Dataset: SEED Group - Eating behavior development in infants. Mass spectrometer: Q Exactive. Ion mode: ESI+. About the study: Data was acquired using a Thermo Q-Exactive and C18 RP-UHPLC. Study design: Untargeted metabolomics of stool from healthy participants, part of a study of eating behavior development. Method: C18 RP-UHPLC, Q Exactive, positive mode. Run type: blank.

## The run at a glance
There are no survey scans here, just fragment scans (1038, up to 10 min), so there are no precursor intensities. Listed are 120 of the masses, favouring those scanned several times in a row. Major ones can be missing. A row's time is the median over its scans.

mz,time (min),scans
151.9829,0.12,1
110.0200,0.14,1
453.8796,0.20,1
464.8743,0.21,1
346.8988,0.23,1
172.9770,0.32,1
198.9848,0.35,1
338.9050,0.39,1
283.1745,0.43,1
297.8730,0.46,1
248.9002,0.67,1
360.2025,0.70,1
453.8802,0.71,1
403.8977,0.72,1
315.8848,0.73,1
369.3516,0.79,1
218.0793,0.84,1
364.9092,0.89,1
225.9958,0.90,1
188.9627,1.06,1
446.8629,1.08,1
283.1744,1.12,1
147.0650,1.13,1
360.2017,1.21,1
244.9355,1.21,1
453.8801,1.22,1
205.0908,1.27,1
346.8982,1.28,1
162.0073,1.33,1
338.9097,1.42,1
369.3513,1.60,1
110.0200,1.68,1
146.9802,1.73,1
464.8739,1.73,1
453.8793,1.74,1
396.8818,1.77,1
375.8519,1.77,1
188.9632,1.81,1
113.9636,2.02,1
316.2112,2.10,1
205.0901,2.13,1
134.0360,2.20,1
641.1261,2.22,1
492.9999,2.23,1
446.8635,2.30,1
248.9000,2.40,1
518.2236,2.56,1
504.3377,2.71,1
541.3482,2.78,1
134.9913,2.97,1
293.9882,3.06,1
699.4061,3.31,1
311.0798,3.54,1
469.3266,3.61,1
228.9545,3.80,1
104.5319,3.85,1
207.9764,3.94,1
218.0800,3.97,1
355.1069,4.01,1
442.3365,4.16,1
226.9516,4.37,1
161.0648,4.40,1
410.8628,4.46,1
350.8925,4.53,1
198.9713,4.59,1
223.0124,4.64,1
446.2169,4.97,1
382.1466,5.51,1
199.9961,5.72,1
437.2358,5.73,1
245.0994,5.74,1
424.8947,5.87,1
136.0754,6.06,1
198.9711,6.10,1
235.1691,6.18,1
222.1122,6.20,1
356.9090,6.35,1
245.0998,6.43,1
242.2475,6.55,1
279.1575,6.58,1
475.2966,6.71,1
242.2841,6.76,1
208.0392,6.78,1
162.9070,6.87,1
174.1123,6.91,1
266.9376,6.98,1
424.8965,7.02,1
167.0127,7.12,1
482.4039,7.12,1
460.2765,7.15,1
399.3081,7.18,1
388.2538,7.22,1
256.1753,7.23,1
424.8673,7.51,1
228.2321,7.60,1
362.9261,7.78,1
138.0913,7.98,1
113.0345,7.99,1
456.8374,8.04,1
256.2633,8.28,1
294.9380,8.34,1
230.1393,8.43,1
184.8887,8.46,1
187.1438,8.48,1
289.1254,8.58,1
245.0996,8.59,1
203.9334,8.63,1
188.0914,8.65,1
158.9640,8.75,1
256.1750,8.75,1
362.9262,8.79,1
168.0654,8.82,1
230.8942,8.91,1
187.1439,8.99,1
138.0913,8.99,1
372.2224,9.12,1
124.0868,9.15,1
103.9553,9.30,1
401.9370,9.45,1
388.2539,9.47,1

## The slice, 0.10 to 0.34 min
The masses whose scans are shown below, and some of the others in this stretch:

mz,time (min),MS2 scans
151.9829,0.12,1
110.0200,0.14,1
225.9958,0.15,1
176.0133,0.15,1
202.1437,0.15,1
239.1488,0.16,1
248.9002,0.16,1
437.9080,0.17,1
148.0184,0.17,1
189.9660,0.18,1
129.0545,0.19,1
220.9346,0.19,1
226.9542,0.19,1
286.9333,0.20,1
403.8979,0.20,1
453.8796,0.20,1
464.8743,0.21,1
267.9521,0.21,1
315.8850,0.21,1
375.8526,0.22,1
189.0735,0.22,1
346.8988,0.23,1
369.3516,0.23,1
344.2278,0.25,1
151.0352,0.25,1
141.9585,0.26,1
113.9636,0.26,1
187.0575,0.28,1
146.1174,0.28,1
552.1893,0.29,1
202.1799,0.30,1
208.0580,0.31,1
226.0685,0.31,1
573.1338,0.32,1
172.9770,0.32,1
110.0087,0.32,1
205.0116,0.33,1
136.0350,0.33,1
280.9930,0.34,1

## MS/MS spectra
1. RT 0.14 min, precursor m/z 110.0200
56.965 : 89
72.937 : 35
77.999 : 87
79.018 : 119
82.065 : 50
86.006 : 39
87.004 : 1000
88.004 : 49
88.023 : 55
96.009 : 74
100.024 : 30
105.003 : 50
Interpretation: Reads as inorganic or metal-containing ion. This scan alone may not settle the call. Estimated probability 0.89.

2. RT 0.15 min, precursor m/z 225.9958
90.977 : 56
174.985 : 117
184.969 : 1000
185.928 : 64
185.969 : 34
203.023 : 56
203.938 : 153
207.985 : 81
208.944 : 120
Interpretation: Reads as inorganic or metal-containing ion. Estimated probability 0.80.

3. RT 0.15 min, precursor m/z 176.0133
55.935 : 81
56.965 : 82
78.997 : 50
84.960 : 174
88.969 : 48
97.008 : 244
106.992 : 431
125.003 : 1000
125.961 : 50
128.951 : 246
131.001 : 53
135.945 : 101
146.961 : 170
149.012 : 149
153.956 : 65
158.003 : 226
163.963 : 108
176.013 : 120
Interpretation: Probably not a sample metabolite as such: calcium adduct ion, CaC6H6N3O+. This scan alone may not settle the call. Estimated probability 0.81.

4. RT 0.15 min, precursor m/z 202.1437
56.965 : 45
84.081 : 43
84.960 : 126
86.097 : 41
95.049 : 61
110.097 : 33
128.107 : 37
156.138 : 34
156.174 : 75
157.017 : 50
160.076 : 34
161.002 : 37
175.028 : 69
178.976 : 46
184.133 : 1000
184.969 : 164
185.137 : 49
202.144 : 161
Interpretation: Ion formula probably C10H20NO3+. Estimated probability 0.88.
Peak assignments:
84.081: C5H10N+
86.097: C5H12N+
95.049: C6H7O+
184.133: C10H18NO2+ (H2O lost)
202.144: C10H20NO3+ (precursor)

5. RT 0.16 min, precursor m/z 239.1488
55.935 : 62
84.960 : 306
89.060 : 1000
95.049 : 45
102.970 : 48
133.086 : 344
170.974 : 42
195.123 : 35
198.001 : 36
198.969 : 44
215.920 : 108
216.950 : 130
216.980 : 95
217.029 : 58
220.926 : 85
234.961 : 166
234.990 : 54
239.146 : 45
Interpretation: [M+H]+ of C10H22O6, probably pentaethylene glycol, OCCOCCOCCOCCOCCO. Estimated probability 0.84.
Peak assignments:
89.060: C4H9O2+ (piece *CCOCCO)
95.049: C6H7O+
133.086: C6H13O3+ (piece *CCOCCOCCO)
239.146: C10H23O6+ (precursor)
Possible structures for C10H22O6 [M+H]+ (probability):
pentaethylene glycol, OCCOCCOCCOCCOCCO: 0.84
something else: 0.16

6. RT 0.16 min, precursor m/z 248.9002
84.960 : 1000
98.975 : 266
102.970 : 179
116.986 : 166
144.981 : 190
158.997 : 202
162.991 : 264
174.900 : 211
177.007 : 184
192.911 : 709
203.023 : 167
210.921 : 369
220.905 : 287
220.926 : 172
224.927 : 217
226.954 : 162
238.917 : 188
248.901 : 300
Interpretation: Reads as inorganic or metal-containing ion. Estimated probability 0.65.

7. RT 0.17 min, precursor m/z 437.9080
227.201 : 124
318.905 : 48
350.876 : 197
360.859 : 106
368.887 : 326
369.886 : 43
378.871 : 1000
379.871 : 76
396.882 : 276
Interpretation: Reads as inorganic or metal-containing ion. Estimated probability 0.80.

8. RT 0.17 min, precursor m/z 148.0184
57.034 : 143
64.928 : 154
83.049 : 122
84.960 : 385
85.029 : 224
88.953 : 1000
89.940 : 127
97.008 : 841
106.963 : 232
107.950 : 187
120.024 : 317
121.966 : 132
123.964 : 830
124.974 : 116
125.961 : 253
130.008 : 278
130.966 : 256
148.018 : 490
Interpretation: Neutral losses: H2O to 130.008, CO to 120.024. Small ions: 85.029 C4H5O2+, 83.049 C5H7O+, 57.034 C3H5O+. No formula scored well. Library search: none.

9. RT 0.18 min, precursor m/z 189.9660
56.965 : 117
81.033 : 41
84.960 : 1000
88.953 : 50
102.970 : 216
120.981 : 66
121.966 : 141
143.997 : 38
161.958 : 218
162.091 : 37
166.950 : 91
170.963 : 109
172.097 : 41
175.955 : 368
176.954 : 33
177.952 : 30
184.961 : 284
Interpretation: Reads as inorganic or metal-containing ion. Estimated probability 0.80.

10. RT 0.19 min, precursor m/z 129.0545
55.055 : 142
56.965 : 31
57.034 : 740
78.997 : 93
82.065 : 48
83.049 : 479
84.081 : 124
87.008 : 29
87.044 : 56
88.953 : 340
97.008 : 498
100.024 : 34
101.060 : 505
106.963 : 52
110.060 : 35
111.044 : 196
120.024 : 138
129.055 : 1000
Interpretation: Neutral losses: H2O to 111.044, CO to 101.060, CH2O2 to 83.049, C2H2O3 to 55.055. Small ions: 111.044 C6H7O2+, 101.060 C5H9O2+, 87.044 C4H7O2+, 83.049 C5H7O+, 57.034 C3H5O+, 55.055 C4H7+. No formula scored well. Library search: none.

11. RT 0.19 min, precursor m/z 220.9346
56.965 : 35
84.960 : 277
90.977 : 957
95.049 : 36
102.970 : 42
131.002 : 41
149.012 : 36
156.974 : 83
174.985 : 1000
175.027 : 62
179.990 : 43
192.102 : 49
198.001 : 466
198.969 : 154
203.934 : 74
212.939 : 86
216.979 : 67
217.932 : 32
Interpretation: Reads as inorganic or metal-containing ion. Estimated probability 0.80.

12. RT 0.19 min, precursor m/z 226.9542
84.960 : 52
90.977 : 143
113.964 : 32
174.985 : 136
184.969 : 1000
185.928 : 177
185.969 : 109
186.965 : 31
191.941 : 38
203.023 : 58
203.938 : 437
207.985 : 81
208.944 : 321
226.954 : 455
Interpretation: Reads as salt cluster ion. Estimated probability 0.80.

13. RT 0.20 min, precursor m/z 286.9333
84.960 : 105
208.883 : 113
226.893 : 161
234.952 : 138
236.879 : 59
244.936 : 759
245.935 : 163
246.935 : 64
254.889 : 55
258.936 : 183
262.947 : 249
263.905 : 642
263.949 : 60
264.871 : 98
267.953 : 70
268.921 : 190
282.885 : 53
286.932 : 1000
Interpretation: Reads as inorganic or metal-containing ion. Estimated probability 0.80.

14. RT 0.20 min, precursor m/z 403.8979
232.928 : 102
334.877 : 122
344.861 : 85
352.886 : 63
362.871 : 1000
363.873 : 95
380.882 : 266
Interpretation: Reads as inorganic or metal-containing ion. Estimated probability 0.80.

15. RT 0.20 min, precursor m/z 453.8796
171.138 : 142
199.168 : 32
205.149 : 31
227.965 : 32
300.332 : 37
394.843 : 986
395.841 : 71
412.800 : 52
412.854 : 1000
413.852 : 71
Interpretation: Reads as inorganic or metal-containing ion. Estimated probability 0.80.

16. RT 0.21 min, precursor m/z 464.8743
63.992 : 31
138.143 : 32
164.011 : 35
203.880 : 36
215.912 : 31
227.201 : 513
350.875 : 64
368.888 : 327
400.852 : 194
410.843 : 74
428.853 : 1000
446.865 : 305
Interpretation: Reads as inorganic or metal-containing ion. Estimated probability 0.80.

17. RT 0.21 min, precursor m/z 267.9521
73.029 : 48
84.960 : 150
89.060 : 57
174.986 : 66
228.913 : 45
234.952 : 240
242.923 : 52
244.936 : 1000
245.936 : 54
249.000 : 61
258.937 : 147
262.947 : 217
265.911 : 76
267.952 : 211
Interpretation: Reads as inorganic or metal-containing ion. Estimated probability 0.80.

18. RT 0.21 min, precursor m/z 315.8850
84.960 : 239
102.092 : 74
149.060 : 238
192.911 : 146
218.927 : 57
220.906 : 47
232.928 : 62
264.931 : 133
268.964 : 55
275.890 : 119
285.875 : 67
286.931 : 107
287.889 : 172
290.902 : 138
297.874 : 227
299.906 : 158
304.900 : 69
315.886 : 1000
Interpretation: Reads as inorganic or metal-containing ion. Estimated probability 0.80.

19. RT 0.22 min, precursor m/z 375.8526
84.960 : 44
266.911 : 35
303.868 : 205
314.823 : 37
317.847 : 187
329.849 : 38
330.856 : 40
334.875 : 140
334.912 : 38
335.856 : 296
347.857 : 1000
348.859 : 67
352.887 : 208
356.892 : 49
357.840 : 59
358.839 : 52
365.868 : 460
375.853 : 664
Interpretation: Reads as inorganic or metal-containing ion. Estimated probability 0.80.

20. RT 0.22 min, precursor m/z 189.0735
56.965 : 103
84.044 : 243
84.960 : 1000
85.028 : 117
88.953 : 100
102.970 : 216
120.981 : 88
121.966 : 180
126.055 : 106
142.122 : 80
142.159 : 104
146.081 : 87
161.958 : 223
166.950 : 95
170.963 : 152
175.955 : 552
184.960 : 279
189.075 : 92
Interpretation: Small ions: 84.044 C4H6NO+. No formula scored well. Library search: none.

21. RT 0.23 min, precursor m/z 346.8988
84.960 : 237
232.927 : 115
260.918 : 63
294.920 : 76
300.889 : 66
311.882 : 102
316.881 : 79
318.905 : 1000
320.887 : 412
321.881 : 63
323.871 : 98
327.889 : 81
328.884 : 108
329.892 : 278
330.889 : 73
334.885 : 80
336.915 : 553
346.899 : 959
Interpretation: Reads as inorganic or metal-containing ion. Estimated probability 0.80.

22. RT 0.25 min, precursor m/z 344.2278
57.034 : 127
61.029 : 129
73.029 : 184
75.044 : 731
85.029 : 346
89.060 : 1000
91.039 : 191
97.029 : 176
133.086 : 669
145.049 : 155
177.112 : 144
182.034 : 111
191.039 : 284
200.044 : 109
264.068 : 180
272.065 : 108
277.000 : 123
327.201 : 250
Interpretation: [M+NH4]+ of C14H30O8, probably heptaethylene glycol, OCCOCCOCCOCCOCCOCCOCCO. Estimated probability 0.84.
Peak assignments:
57.034: C3H5O+
61.029: C2H5O2+
73.029: C3H5O2+
75.044: C3H7O2+
85.029: C4H5O2+
89.060: C4H9O2+ (piece *CCOCCO)
91.039: C3H7O3+
97.029: C5H5O2+
133.086: C6H13O3+ (piece *CCOCCOCCO)
145.049: C6H9O4+
177.112: C8H17O4+ (piece *CCOCCOCCOCCO)
327.201: C14H31O8+ (NH3 lost)
Possible structures for C14H30O8 [M+NH4]+ (probability):
heptaethylene glycol, OCCOCCOCCOCCOCCOCCOCCO: 0.84
something else: 0.16

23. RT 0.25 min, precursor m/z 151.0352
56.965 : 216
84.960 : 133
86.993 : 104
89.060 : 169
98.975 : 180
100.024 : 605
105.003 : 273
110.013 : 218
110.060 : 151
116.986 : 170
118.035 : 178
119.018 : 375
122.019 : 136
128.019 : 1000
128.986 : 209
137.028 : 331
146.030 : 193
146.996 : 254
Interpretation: Probably not a sample metabolite as such: magnesium adduct ion, MgC5H7N2O2+. This scan alone may not settle the call. Estimated probability 0.77.

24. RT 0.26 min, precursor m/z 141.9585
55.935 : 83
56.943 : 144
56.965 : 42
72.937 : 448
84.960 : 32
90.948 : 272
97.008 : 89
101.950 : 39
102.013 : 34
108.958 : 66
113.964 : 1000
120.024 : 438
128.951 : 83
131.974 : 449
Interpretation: Reads as inorganic or metal-containing ion. Estimated probability 0.80.

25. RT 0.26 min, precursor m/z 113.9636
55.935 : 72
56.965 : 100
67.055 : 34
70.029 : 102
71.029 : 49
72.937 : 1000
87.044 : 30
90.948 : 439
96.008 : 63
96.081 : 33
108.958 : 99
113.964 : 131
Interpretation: Probably not a sample metabolite as such: iron adduct ion, FeC2H4NO+. Estimated probability 0.97.

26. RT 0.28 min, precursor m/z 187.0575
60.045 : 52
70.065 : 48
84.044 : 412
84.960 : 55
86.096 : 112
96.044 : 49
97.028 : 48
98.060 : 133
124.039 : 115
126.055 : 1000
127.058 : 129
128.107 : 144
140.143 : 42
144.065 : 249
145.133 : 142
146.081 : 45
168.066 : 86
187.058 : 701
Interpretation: Small ions: 84.044 C4H6NO+. No formula scored well. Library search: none.

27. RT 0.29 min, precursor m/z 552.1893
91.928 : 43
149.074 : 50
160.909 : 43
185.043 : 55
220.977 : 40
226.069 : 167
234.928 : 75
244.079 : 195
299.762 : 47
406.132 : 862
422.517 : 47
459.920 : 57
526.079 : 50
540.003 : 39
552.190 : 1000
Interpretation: C20H35NNaO15+; most likely C20H35NO15 as [M+Na]+. No structure assigned. Estimated probability 0.76.
Peak assignments:
185.043: C6H10NaO5+
226.069: C8H13NNaO5+
244.079: C8H15NNaO6+
406.132: C14H25NNaO11+
552.190: C20H35NNaO15+ (precursor)
Possible structures for C20H35NO15 [M+Na]+ (probability):
globo-H, CC(=O)NC1C(O)OC(CO)C(O)C1OC1OC(CO)C(O)C(O)C1OC1OC(C)C(O)C(O)C1O: 0.17
Glycan Le-A Trisaccharide, CC(=O)NC1C(O)OC(CO)C(OC2OC(C)C(O)C(O)C2O)C1OC1OC(CO)C(O)C(O)C1O: 0.06
CC(=O)NC1C(O)OC(CO)C(OC2OC(CO)C(O)C(OC3OC(C)C(O)C(O)C3O)C2O)C1O: 0.06
CC(=O)NC1C(O)OC(CO)C(O)C1OC1OC(CO)C(OC2OC(C)C(O)C(O)C2O)C(O)C1O: 0.04
6-deoxy-Gal-(1->3)-Gal-(1->4)-Glc-NHAc, CC(=O)NC1OC(CO)C(OC2OC(CO)C(O)C(OC3OC(C)C(O)C(O)C3O)C2O)C(O)C1O: 0.04
something else: 0.63

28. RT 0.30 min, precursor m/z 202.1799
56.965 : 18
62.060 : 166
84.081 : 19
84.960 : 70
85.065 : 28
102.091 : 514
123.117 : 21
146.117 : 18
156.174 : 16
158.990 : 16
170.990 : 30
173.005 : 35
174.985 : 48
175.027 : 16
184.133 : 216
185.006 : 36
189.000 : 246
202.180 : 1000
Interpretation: [M+H]+ of C11H23NO2; a weak lead is 4-Hydroxy-1-(2-hydroxyethyl)-2,2,6,6-tetramethylpiperidine, CC1(C)CC(O)CC(C)(C)N1CCO or something close to it. Estimated probability 0.58.
Peak assignments:
62.060: C2H8NO+
85.065: C5H9O+
102.091: C5H12NO+
123.117: C9H15+
202.180: C11H24NO2+ (precursor)
Possible structures for C11H23NO2 [M+H]+ (probability):
4-Hydroxy-1-(2-hydroxyethyl)-2,2,6,6-tetramethylpiperidine, CC1(C)CC(O)CC(C)(C)N1CCO: 0.46
1-hydroxy-2,2,6-trimethyl-6-propylpiperidin-4-ol, CCCC1(C)CC(O)CC(C)(C)N1O: 0.09
1-(2-hydroxyethyl)-2,2,5,5-tetramethylpiperidin-4-ol, CC1(C)CN(CCO)C(C)(C)CC1O: 0.07
1-(2-hydroxyethyl)-2,2,6,6-tetramethylpiperidin-3-ol, CC1(C)CCC(O)C(C)(C)N1CCO: 0.04
1-(2-hydroxyethyl)-2,2,5,6-tetramethylpiperidin-4-ol, CC1C(O)CC(C)(C)N(CCO)C1C: 0.04
something else: 0.30

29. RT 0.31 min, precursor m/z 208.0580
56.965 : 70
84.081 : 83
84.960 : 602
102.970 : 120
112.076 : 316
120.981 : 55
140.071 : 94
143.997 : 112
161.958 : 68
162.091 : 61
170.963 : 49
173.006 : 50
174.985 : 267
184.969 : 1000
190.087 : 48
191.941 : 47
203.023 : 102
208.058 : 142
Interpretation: Composition C8H11NNaO4+; not identified further. Another ion of the same compound would help confirm this. Some main peaks are unassigned, so the spectrum may be mixed.

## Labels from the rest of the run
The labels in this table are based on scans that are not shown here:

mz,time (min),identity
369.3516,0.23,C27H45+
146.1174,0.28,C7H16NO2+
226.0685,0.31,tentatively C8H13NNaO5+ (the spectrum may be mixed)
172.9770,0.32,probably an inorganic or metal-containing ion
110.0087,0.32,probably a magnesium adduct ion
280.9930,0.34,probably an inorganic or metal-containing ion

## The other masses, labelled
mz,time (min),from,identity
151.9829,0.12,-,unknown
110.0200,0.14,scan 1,probably an inorganic or metal-containing ion
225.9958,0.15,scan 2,probably an inorganic or metal-containing ion
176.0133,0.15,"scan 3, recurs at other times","probably a calcium adduct ion (perhaps background, or a peak's tail)"
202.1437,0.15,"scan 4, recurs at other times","tentatively C10H20NO3+ (perhaps background, or a peak's tail)"
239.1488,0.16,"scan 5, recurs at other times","likely pentaethylene glycol, C10H22O6 [M+H]+, usually a lab contaminant (perhaps background, or a peak's tail)"
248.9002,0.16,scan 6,probably an inorganic or metal-containing ion
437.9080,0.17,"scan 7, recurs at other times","probably an inorganic or metal-containing ion (perhaps background, or a peak's tail)"
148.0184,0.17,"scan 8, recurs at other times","unknown (perhaps background, or a peak's tail)"
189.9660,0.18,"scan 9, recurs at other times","probably an inorganic or metal-containing ion (perhaps background, or a peak's tail)"
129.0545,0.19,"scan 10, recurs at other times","unknown (perhaps background, or a peak's tail)"
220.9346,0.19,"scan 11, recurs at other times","probably an inorganic or metal-containing ion (perhaps background, or a peak's tail)"
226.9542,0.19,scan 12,probably a salt cluster ion
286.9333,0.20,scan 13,probably an inorganic or metal-containing ion
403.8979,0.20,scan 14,probably an inorganic or metal-containing ion
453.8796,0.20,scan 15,probably an inorganic or metal-containing ion
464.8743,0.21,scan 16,probably an inorganic or metal-containing ion
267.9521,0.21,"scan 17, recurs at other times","probably an inorganic or metal-containing ion (perhaps background, or a peak's tail)"
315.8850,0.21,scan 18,probably an inorganic or metal-containing ion
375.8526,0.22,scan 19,probably an inorganic or metal-containing ion
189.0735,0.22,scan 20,unknown
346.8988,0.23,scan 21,probably an inorganic or metal-containing ion
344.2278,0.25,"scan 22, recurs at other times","likely heptaethylene glycol, C14H30O8 [M+NH4]+, usually a lab contaminant (perhaps background, or a peak's tail)"
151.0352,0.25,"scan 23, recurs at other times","probably a magnesium adduct ion (perhaps background, or a peak's tail)"
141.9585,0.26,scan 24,probably an inorganic or metal-containing ion
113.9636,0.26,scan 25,probably an iron adduct ion
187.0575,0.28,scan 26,unknown
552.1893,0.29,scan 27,probably C20H35NO15 [M+Na]+
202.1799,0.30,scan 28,"tentatively 4-Hydroxy-1-(2-hydroxyethyl)-2,2,6,6-tetramethylpiperidine or an isomer, C11H23NO2 [M+H]+, usually a lab contaminant"
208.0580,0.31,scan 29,probably C8H11NNaO4+ (the spectrum may be mixed)
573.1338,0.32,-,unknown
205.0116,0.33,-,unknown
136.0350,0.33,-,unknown